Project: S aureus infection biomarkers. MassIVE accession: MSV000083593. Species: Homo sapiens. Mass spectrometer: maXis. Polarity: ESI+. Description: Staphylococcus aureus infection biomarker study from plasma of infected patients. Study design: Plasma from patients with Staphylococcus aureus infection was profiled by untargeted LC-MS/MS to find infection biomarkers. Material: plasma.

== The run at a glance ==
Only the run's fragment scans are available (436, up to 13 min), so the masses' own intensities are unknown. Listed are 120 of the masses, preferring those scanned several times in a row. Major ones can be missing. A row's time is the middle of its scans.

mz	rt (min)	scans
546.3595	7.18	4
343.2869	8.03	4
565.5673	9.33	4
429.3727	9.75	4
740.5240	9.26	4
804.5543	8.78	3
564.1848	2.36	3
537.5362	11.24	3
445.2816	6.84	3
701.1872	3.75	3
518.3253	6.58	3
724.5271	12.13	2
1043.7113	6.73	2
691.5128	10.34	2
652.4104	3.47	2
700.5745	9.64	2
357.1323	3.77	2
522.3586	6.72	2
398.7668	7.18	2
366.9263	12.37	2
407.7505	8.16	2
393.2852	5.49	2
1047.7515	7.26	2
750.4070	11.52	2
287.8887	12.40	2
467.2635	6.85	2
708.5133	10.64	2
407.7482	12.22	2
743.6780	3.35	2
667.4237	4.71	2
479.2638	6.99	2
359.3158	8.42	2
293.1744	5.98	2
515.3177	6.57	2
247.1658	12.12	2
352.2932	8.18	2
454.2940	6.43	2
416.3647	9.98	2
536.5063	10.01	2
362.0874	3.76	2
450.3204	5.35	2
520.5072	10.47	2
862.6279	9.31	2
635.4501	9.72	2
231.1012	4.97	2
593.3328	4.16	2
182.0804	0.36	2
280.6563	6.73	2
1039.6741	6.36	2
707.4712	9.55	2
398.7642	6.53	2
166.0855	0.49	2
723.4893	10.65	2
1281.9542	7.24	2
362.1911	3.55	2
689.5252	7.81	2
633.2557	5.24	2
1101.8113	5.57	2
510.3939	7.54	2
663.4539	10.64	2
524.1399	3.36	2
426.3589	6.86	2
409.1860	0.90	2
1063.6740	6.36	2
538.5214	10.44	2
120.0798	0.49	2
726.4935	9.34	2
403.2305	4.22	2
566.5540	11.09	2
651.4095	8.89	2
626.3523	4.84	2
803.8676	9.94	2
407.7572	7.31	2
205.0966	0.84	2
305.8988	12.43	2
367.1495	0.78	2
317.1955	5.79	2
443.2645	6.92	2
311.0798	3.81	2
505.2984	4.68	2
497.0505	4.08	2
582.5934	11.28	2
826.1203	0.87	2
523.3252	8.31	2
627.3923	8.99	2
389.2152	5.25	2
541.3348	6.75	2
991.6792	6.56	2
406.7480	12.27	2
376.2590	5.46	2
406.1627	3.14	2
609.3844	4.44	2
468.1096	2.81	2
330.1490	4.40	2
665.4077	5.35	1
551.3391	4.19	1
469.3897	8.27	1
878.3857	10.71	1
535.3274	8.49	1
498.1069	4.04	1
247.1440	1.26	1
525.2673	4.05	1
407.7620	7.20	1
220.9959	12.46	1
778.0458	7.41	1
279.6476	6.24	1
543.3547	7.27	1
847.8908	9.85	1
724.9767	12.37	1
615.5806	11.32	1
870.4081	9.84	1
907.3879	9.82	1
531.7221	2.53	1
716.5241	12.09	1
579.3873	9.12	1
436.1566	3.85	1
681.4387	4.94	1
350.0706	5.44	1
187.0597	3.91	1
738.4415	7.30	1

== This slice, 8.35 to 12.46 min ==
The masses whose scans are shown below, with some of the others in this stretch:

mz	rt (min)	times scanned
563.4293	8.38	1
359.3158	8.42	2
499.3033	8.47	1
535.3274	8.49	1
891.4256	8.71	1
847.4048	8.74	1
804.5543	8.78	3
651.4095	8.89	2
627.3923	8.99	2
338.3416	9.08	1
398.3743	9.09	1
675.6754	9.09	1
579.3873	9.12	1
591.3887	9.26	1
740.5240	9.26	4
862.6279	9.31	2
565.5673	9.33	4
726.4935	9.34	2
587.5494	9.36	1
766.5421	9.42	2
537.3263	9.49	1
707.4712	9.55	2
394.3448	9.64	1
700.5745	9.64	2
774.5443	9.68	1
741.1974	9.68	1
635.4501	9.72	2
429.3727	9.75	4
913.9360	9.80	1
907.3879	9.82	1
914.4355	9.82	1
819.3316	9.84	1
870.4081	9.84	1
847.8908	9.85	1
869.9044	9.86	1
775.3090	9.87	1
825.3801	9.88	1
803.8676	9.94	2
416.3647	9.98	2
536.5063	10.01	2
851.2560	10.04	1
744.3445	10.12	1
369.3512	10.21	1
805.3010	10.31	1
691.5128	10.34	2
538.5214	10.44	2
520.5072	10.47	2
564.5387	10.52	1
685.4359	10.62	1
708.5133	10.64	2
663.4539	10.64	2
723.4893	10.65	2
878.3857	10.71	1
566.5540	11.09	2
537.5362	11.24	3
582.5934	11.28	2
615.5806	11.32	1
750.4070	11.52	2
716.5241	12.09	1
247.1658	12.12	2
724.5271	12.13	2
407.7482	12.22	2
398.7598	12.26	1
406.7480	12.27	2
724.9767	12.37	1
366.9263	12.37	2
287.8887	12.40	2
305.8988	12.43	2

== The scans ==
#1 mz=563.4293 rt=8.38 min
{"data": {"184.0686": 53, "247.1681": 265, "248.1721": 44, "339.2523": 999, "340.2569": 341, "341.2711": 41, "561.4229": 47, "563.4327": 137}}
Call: Best ion formula, uncertain: C32H60NaO6+.
Annotated peaks:
- 341.2711 C20H37O4+
- 563.4327 C32H60NaO6+ (precursor)

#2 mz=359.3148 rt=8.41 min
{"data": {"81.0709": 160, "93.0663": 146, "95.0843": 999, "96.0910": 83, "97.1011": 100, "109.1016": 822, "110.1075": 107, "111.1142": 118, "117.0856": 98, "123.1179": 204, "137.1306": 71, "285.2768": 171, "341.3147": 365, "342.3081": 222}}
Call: Likely the lipid MG 18:0 (C21H42O4, [M+H]+). A better scan would help confirm this.
Annotated peaks:
- 81.0709 C6H9+
- 95.0843 C7H11+
- 97.1011 C7H13+
- 109.1016 C8H13+
- 123.1179 C9H15+
- 137.1306 C10H17+
- 285.2768 C18H37O2+ (loss of C3H6O2)

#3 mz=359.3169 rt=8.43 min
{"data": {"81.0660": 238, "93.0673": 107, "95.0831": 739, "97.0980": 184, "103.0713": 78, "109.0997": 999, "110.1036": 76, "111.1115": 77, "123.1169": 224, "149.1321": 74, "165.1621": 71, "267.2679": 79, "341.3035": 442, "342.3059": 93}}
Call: Likely the lipid MG 18:0 (C21H42O4, [M+H]+). A better scan would help confirm this.
Annotated peaks:
- 109.0997 C8H13+
- 123.1169 C9H15+
- 149.1321 C11H17+
- 165.1621 C12H21+
- 267.2679 C18H35O+ (loss of C3H8O3)
- 341.3035 C21H41O3+ (loss of H2O)

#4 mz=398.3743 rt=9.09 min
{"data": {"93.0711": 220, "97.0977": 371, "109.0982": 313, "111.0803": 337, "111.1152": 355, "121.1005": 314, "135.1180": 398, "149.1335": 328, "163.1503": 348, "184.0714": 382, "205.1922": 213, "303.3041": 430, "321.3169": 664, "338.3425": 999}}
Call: By mass alone: 149.1335 C11H17+, 135.1180 C10H15+, 111.1152 C8H15+, 93.0711 C7H9+. Ranked ion formulas (unconfirmed): C23H48N3O2+ 0.19.

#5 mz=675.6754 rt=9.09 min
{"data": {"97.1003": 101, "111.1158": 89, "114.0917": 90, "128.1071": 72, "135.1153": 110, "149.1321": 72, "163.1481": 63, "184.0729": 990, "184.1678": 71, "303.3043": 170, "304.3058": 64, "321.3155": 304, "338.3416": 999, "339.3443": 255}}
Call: Possibly a dimer of the ion at 338.3416. By mass alone: 111.1158 C8H15+, 97.1003 C7H13+.

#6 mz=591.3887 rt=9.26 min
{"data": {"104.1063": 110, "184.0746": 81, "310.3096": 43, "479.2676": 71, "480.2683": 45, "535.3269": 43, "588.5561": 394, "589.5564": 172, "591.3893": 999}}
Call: Mass differences fit C4H8 to 535.3269. By mass alone: 104.1063 C5H14NO+. Often a marker: 104.1063 (choline); isomers are possible.

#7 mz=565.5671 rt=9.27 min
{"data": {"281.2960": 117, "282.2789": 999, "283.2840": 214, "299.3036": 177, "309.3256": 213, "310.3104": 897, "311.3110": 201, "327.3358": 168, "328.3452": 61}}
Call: [M+H]+ of C36H72N2O2; probably N-[2-(hexadecanoylamino)ethyl]octadecanamide, CCCCCCCCCCCCCCCCCC(=O)NCCNC(=O)CCCCCCCCCCCCCCC or a near isomer.
Annotated peaks:
- 281.2960 C18H37N2+
- 282.2789 C18H36NO+
- 299.3036 C18H39N2O+
- 309.3256 C20H41N2+
- 310.3104 C20H40NO+
- 327.3358 C20H43N2O+

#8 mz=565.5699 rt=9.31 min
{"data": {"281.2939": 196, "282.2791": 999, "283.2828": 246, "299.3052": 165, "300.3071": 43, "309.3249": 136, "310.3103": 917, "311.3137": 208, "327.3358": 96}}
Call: [M+H]+ of C36H72N2O2; probably N-[2-(hexadecanoylamino)ethyl]octadecanamide, CCCCCCCCCCCCCCCCCC(=O)NCCNC(=O)CCCCCCCCCCCCCCC or a near isomer.
Annotated peaks:
- 281.2939 C18H37N2+
- 282.2791 C18H36NO+
- 299.3052 C18H39N2O+
- 309.3249 C20H41N2+
- 310.3103 C20H40NO+
- 327.3358 C20H43N2O+

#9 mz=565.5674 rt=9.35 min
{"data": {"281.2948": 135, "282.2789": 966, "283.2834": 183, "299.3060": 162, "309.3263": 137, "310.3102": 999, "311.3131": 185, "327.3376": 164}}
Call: [M+H]+ of C36H72N2O2; probably N-[2-(hexadecanoylamino)ethyl]octadecanamide, CCCCCCCCCCCCCCCCCC(=O)NCCNC(=O)CCCCCCCCCCCCCCC or a near isomer.
Annotated peaks:
- 281.2948 C18H37N2+
- 282.2789 C18H36NO+
- 299.3060 C18H39N2O+
- 309.3263 C20H41N2+
- 310.3102 C20H40NO+
- 327.3376 C20H43N2O+

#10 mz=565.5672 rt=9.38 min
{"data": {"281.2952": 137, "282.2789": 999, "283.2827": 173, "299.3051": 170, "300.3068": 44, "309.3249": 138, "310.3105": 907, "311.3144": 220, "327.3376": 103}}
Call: [M+H]+ of C36H72N2O2; probably N-[2-(hexadecanoylamino)ethyl]octadecanamide, CCCCCCCCCCCCCCCCCC(=O)NCCNC(=O)CCCCCCCCCCCCCCC or a near isomer. Likely class: Fatty Acyls.
Annotated peaks:
- 281.2952 C18H37N2+
- 282.2789 C18H36NO+
- 299.3051 C18H39N2O+
- 309.3249 C20H41N2+
- 310.3105 C20H40NO+
- 327.3376 C20H43N2O+

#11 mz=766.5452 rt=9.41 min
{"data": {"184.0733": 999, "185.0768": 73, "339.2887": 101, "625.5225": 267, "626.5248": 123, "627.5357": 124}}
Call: Composition C43H77NO8P+; not identified further. A better scan would help confirm this.
Annotated peaks:
- 339.2887 C21H39O3+
- 625.5225 C41H69O4+ (loss of C2H8NO4P)
- 627.5357 C41H71O4+ (loss of C2H6NO4P)

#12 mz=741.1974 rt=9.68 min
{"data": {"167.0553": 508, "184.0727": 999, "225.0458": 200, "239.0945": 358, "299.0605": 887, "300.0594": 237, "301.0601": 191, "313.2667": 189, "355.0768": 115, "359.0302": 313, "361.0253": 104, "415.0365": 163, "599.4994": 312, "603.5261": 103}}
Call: Reads as siloxane background ion.

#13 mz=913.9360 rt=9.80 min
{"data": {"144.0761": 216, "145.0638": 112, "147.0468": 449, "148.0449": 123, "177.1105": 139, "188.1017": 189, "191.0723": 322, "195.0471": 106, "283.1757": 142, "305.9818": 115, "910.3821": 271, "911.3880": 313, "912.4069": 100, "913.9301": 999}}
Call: No confident match or formula.

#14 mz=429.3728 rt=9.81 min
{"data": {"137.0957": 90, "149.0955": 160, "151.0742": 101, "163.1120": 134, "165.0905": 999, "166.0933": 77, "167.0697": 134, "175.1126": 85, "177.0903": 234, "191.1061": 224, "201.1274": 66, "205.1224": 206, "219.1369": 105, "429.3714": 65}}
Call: Best ion formula, uncertain: C29H49O2+.
Annotated peaks:
- 137.0957 C9H13O+
- 149.0955 C10H13O+
- 151.0742 C9H11O2+
- 163.1120 C11H15O+
- 165.0905 C10H13O2+
- 175.1126 C12H15O+
- 177.0903 C11H13O2+
- 191.1061 C12H15O2+
- 201.1274 C14H17O+
- 205.1224 C13H17O2+
- 219.1369 C14H19O2+
- 429.3714 C29H49O2+ (precursor)

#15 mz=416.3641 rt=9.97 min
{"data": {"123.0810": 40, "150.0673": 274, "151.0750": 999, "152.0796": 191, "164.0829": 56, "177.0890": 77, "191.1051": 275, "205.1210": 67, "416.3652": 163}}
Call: Ranked ion formulas (unconfirmed): C26H46N3O+ 0.61. If right, neutral C26H45N3O, [M+H]+. If C26H46N3O+: assigned product ions: 164.0829 C8H10N3O+, 150.0673 C7H8N3O+, 123.0810 C8H11O+.

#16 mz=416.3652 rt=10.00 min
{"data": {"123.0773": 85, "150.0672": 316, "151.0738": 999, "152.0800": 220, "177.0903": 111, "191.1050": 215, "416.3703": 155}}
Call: Ranked ion formulas (unconfirmed): C26H46N3O+ 0.16.

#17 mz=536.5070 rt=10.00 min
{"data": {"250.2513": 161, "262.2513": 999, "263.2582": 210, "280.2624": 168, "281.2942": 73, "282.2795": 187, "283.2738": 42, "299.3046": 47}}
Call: Tentatively the lipid Cer 34:2;O2 (C34H65NO3, [M+H]+).
Annotated peaks:
- 250.2513 C17H32N+
- 262.2513 C18H32N+
- 280.2624 C18H34NO+
- 282.2795 C18H36NO+

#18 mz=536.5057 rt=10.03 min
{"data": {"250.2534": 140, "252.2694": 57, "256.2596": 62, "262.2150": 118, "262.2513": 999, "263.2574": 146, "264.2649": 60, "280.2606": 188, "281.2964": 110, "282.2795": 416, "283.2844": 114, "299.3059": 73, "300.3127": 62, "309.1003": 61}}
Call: Tentatively the lipid Cer 34:2;O2 (C34H65NO3, [M+H]+).
Annotated peaks:
- 250.2534 C17H32N+
- 252.2694 C17H34N+
- 256.2596 C16H34NO+
- 262.2150 C17H28NO+
- 262.2513 C18H32N+
- 264.2649 C18H34N+
- 280.2606 C18H34NO+
- 282.2795 C18H36NO+

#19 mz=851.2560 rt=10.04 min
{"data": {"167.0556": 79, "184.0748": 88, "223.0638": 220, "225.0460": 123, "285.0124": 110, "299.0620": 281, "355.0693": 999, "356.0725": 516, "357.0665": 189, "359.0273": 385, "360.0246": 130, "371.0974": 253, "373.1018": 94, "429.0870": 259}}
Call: Reads as siloxane background ion.

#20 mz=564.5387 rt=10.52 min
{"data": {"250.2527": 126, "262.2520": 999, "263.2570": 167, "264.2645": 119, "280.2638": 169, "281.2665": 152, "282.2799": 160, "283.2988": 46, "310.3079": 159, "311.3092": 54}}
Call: Tentatively the lipid Cer 36:2;O2 (C36H69NO3, [M+H]+). A better scan would help confirm this.
Annotated peaks:
- 250.2527 C17H32N+
- 262.2520 C18H32N+
- 280.2638 C18H34NO+
- 282.2799 C18H36NO+
- 283.2988 C19H39O+
- 310.3079 C20H40NO+

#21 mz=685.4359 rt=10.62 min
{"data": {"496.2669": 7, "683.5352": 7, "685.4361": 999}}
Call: Best ion formula, uncertain: C42H63NaO4P+. This ion alone may not settle the call.

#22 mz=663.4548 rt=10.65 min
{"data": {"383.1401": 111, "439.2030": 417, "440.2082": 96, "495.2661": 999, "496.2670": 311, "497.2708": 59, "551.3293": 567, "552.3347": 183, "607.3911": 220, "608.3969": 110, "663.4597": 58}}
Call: Neutral formula C42H63O4P ([M+H]+); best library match Tris(2,4-di-tert-butylphenyl)phosphate, SMILES CC(C)(C)c1ccc(OP(=O)(Oc2ccc(C(C)(C)C)cc2C(C)(C)C)Oc2ccc(C(C)(C)C)cc2C(C)(C)C)c(C(C)(C)C)c1.
Annotated peaks:
- 383.1401 C22H24O4P+
- 439.2030 C26H32O4P+
- 495.2661 C30H40O4P+ (loss of C12H24)
- 551.3293 C34H48O4P+ (loss of C8H16)
- 607.3911 C38H56O4P+ (loss of C4H8)

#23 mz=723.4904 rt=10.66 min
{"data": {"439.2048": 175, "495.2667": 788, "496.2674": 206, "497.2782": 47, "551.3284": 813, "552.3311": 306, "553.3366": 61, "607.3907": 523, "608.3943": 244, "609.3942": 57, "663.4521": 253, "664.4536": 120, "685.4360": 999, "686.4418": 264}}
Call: Best ion formula, uncertain: C39H73NaO8P+. This ion alone may not settle the call. Some main peaks are unassigned, so the spectrum may be mixed.

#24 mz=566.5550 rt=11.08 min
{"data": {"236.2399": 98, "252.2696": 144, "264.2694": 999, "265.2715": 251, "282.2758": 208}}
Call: Tentatively the lipid Cer 36:1;O2 (C36H71NO3, [M+H]+).
Annotated peaks:
- 252.2696 C17H34N+
- 264.2694 C18H34N+
- 282.2758 C18H36NO+

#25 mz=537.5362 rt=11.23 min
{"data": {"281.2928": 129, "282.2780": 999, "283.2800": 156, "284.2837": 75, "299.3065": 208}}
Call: Tentatively N-[2-(hexadecanoylamino)ethyl]hexadecanamide, CCCCCCCCCCCCCCCC(=O)NCCNC(=O)CCCCCCCCCCCCCCC or a related isomer (C34H68N2O2, [M+H]+).
Annotated peaks:
- 281.2928 C18H37N2+
- 282.2780 C18H36NO+
- 299.3065 C18H39N2O+

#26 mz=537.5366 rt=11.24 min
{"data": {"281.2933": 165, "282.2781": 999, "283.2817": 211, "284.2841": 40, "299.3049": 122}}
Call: Tentatively N-[2-(hexadecanoylamino)ethyl]hexadecanamide, CCCCCCCCCCCCCCCC(=O)NCCNC(=O)CCCCCCCCCCCCCCC or a related isomer (C34H68N2O2, [M+H]+).
Annotated peaks:
- 281.2933 C18H37N2+
- 282.2781 C18H36NO+
- 299.3049 C18H39N2O+

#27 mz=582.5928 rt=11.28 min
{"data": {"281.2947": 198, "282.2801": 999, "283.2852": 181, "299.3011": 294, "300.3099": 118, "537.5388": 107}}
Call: [M+NH4]+ of C36H72N2O2; probably N-[2-(hexadecanoylamino)ethyl]octadecanamide, CCCCCCCCCCCCCCCCCC(=O)NCCNC(=O)CCCCCCCCCCCCCCC or a near isomer.
Annotated peaks:
- 281.2947 C18H37N2+
- 282.2801 C18H36NO+
- 299.3011 C18H39N2O+
- 537.5388 C34H69N2O2+ (loss of C2H7N)

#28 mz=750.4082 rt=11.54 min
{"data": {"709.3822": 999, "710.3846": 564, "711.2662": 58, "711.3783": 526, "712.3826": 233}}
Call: Ranked ion formulas (unconfirmed): C39H60NO13+ 0.08.

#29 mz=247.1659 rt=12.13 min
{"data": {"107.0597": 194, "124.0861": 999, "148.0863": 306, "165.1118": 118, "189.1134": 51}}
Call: Best ion formula, uncertain: C12H19N6+.
Annotated peaks:
- 107.0597 C6H7N2+ (loss of C6H12N4)
- 124.0861 C6H10N3+ (loss of C6H9N3)
- 148.0863 C8H10N3+ (loss of C4H9N3)
- 165.1118 C8H13N4+ (loss of C4H6N2)
- 189.1134 C10H13N4+ (loss of C2H6N2)

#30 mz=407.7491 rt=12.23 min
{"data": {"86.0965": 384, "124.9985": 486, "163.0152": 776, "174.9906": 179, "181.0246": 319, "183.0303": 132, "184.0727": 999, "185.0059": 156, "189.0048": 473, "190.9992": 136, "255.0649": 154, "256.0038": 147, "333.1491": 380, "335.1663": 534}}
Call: By mass alone: 86.0965 C5H12N+.

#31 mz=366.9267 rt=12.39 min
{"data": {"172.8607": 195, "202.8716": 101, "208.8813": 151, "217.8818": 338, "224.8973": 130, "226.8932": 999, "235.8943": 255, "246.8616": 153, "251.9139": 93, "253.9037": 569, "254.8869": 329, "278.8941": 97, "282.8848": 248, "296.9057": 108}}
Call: Reads as inorganic or metal-containing ion.

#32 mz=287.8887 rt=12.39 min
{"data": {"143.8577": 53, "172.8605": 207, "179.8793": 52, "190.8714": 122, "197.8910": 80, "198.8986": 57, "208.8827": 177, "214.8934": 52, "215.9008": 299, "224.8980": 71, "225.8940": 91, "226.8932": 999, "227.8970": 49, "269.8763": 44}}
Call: Reads as inorganic or metal-containing ion.

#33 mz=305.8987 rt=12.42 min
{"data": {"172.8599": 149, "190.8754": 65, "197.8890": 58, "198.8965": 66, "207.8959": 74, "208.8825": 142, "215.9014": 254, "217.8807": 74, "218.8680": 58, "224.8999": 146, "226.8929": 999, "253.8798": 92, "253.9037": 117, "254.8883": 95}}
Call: Reads as inorganic or metal-containing ion.

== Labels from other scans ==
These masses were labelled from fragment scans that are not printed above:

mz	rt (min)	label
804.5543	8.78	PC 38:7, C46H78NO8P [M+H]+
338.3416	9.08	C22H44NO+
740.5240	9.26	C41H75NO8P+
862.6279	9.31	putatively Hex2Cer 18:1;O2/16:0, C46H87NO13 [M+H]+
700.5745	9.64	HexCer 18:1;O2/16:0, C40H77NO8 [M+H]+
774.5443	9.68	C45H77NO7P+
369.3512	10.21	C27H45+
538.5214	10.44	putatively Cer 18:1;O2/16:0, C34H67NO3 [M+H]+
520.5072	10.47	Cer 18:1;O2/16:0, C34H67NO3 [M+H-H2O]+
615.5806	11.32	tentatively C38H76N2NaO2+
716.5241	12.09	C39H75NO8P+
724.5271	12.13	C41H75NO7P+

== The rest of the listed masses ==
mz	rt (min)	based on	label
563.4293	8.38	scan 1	tentatively C32H60NaO6+
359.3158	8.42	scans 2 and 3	likely MG 18:0, C21H42O4 [M+H]+
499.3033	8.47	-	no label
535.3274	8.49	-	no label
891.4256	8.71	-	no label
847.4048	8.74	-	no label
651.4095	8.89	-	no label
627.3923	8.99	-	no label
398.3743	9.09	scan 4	no label
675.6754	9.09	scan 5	no label
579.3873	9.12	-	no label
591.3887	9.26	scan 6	no label
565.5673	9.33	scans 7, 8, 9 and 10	likely N-[2-(hexadecanoylamino)ethyl]octadecanamide or an isomer, C36H72N2O2 [M+H]+, usually a lab contaminant
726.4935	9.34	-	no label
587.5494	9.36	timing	probably [M+Na]+ of the molecule that gives 565.5673 (likely N-[2-(hexadecanoylamino)ethyl]octadecanamide or an isomer), usually a lab contaminant
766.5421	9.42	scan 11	probably C43H77NO8P+
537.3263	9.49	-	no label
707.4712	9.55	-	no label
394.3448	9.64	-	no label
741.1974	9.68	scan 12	probably a siloxane background ion
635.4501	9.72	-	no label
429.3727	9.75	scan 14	tentatively C29H49O2+
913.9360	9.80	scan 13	no label
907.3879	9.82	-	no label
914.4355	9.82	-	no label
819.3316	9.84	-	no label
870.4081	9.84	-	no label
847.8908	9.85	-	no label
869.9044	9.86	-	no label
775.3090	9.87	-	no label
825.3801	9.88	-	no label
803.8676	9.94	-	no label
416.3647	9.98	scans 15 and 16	no label
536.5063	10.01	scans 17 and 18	tentatively Cer 34:2;O2, C34H65NO3 [M+H]+
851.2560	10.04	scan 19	probably a siloxane background ion
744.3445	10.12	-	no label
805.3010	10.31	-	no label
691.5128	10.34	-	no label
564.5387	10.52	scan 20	tentatively Cer 36:2;O2, C36H69NO3 [M+H]+
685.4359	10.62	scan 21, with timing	probably [M+Na]+ of the molecule that gives 663.4539 (putatively Tris(2,4-di-tert-butylphenyl)phosphate), usually a lab contaminant
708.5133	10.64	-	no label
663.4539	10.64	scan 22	putatively Tris(2,4-di-tert-butylphenyl)phosphate, C42H63O4P [M+H]+, usually a lab contaminant
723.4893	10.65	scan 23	tentatively C39H73NaO8P+ (the spectrum may be mixed)
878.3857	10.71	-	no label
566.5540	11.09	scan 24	tentatively Cer 36:1;O2, C36H71NO3 [M+H]+
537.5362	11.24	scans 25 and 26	tentatively N-[2-(hexadecanoylamino)ethyl]hexadecanamide or an isomer, C34H68N2O2 [M+H]+, usually a lab contaminant
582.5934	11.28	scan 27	likely N-[2-(hexadecanoylamino)ethyl]octadecanamide or an isomer, C36H72N2O2 [M+NH4]+, usually a lab contaminant
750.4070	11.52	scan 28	no label
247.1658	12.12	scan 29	tentatively C12H19N6+
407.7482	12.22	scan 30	no label
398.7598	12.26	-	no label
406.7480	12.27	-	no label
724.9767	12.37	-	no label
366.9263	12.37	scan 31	probably an inorganic or metal-containing ion
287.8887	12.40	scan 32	probably an inorganic or metal-containing ion
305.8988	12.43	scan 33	probably an inorganic or metal-containing ion

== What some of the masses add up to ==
- At 9.33 min, 2 masses probably come from one molecule, likely N-[2-(hexadecanoylamino)ethyl]octadecanamide or an isomer (C36H72N2O2), usually a lab contaminant: 565.5673 [M+H]+ and 587.5494 [M+Na]+.
- At 10.64 min, 2 masses probably come from one molecule, putatively Tris(2,4-di-tert-butylphenyl)phosphate (C42H63O4P), usually a lab contaminant: 663.4539 [M+H]+ and 685.4359 [M+Na]+.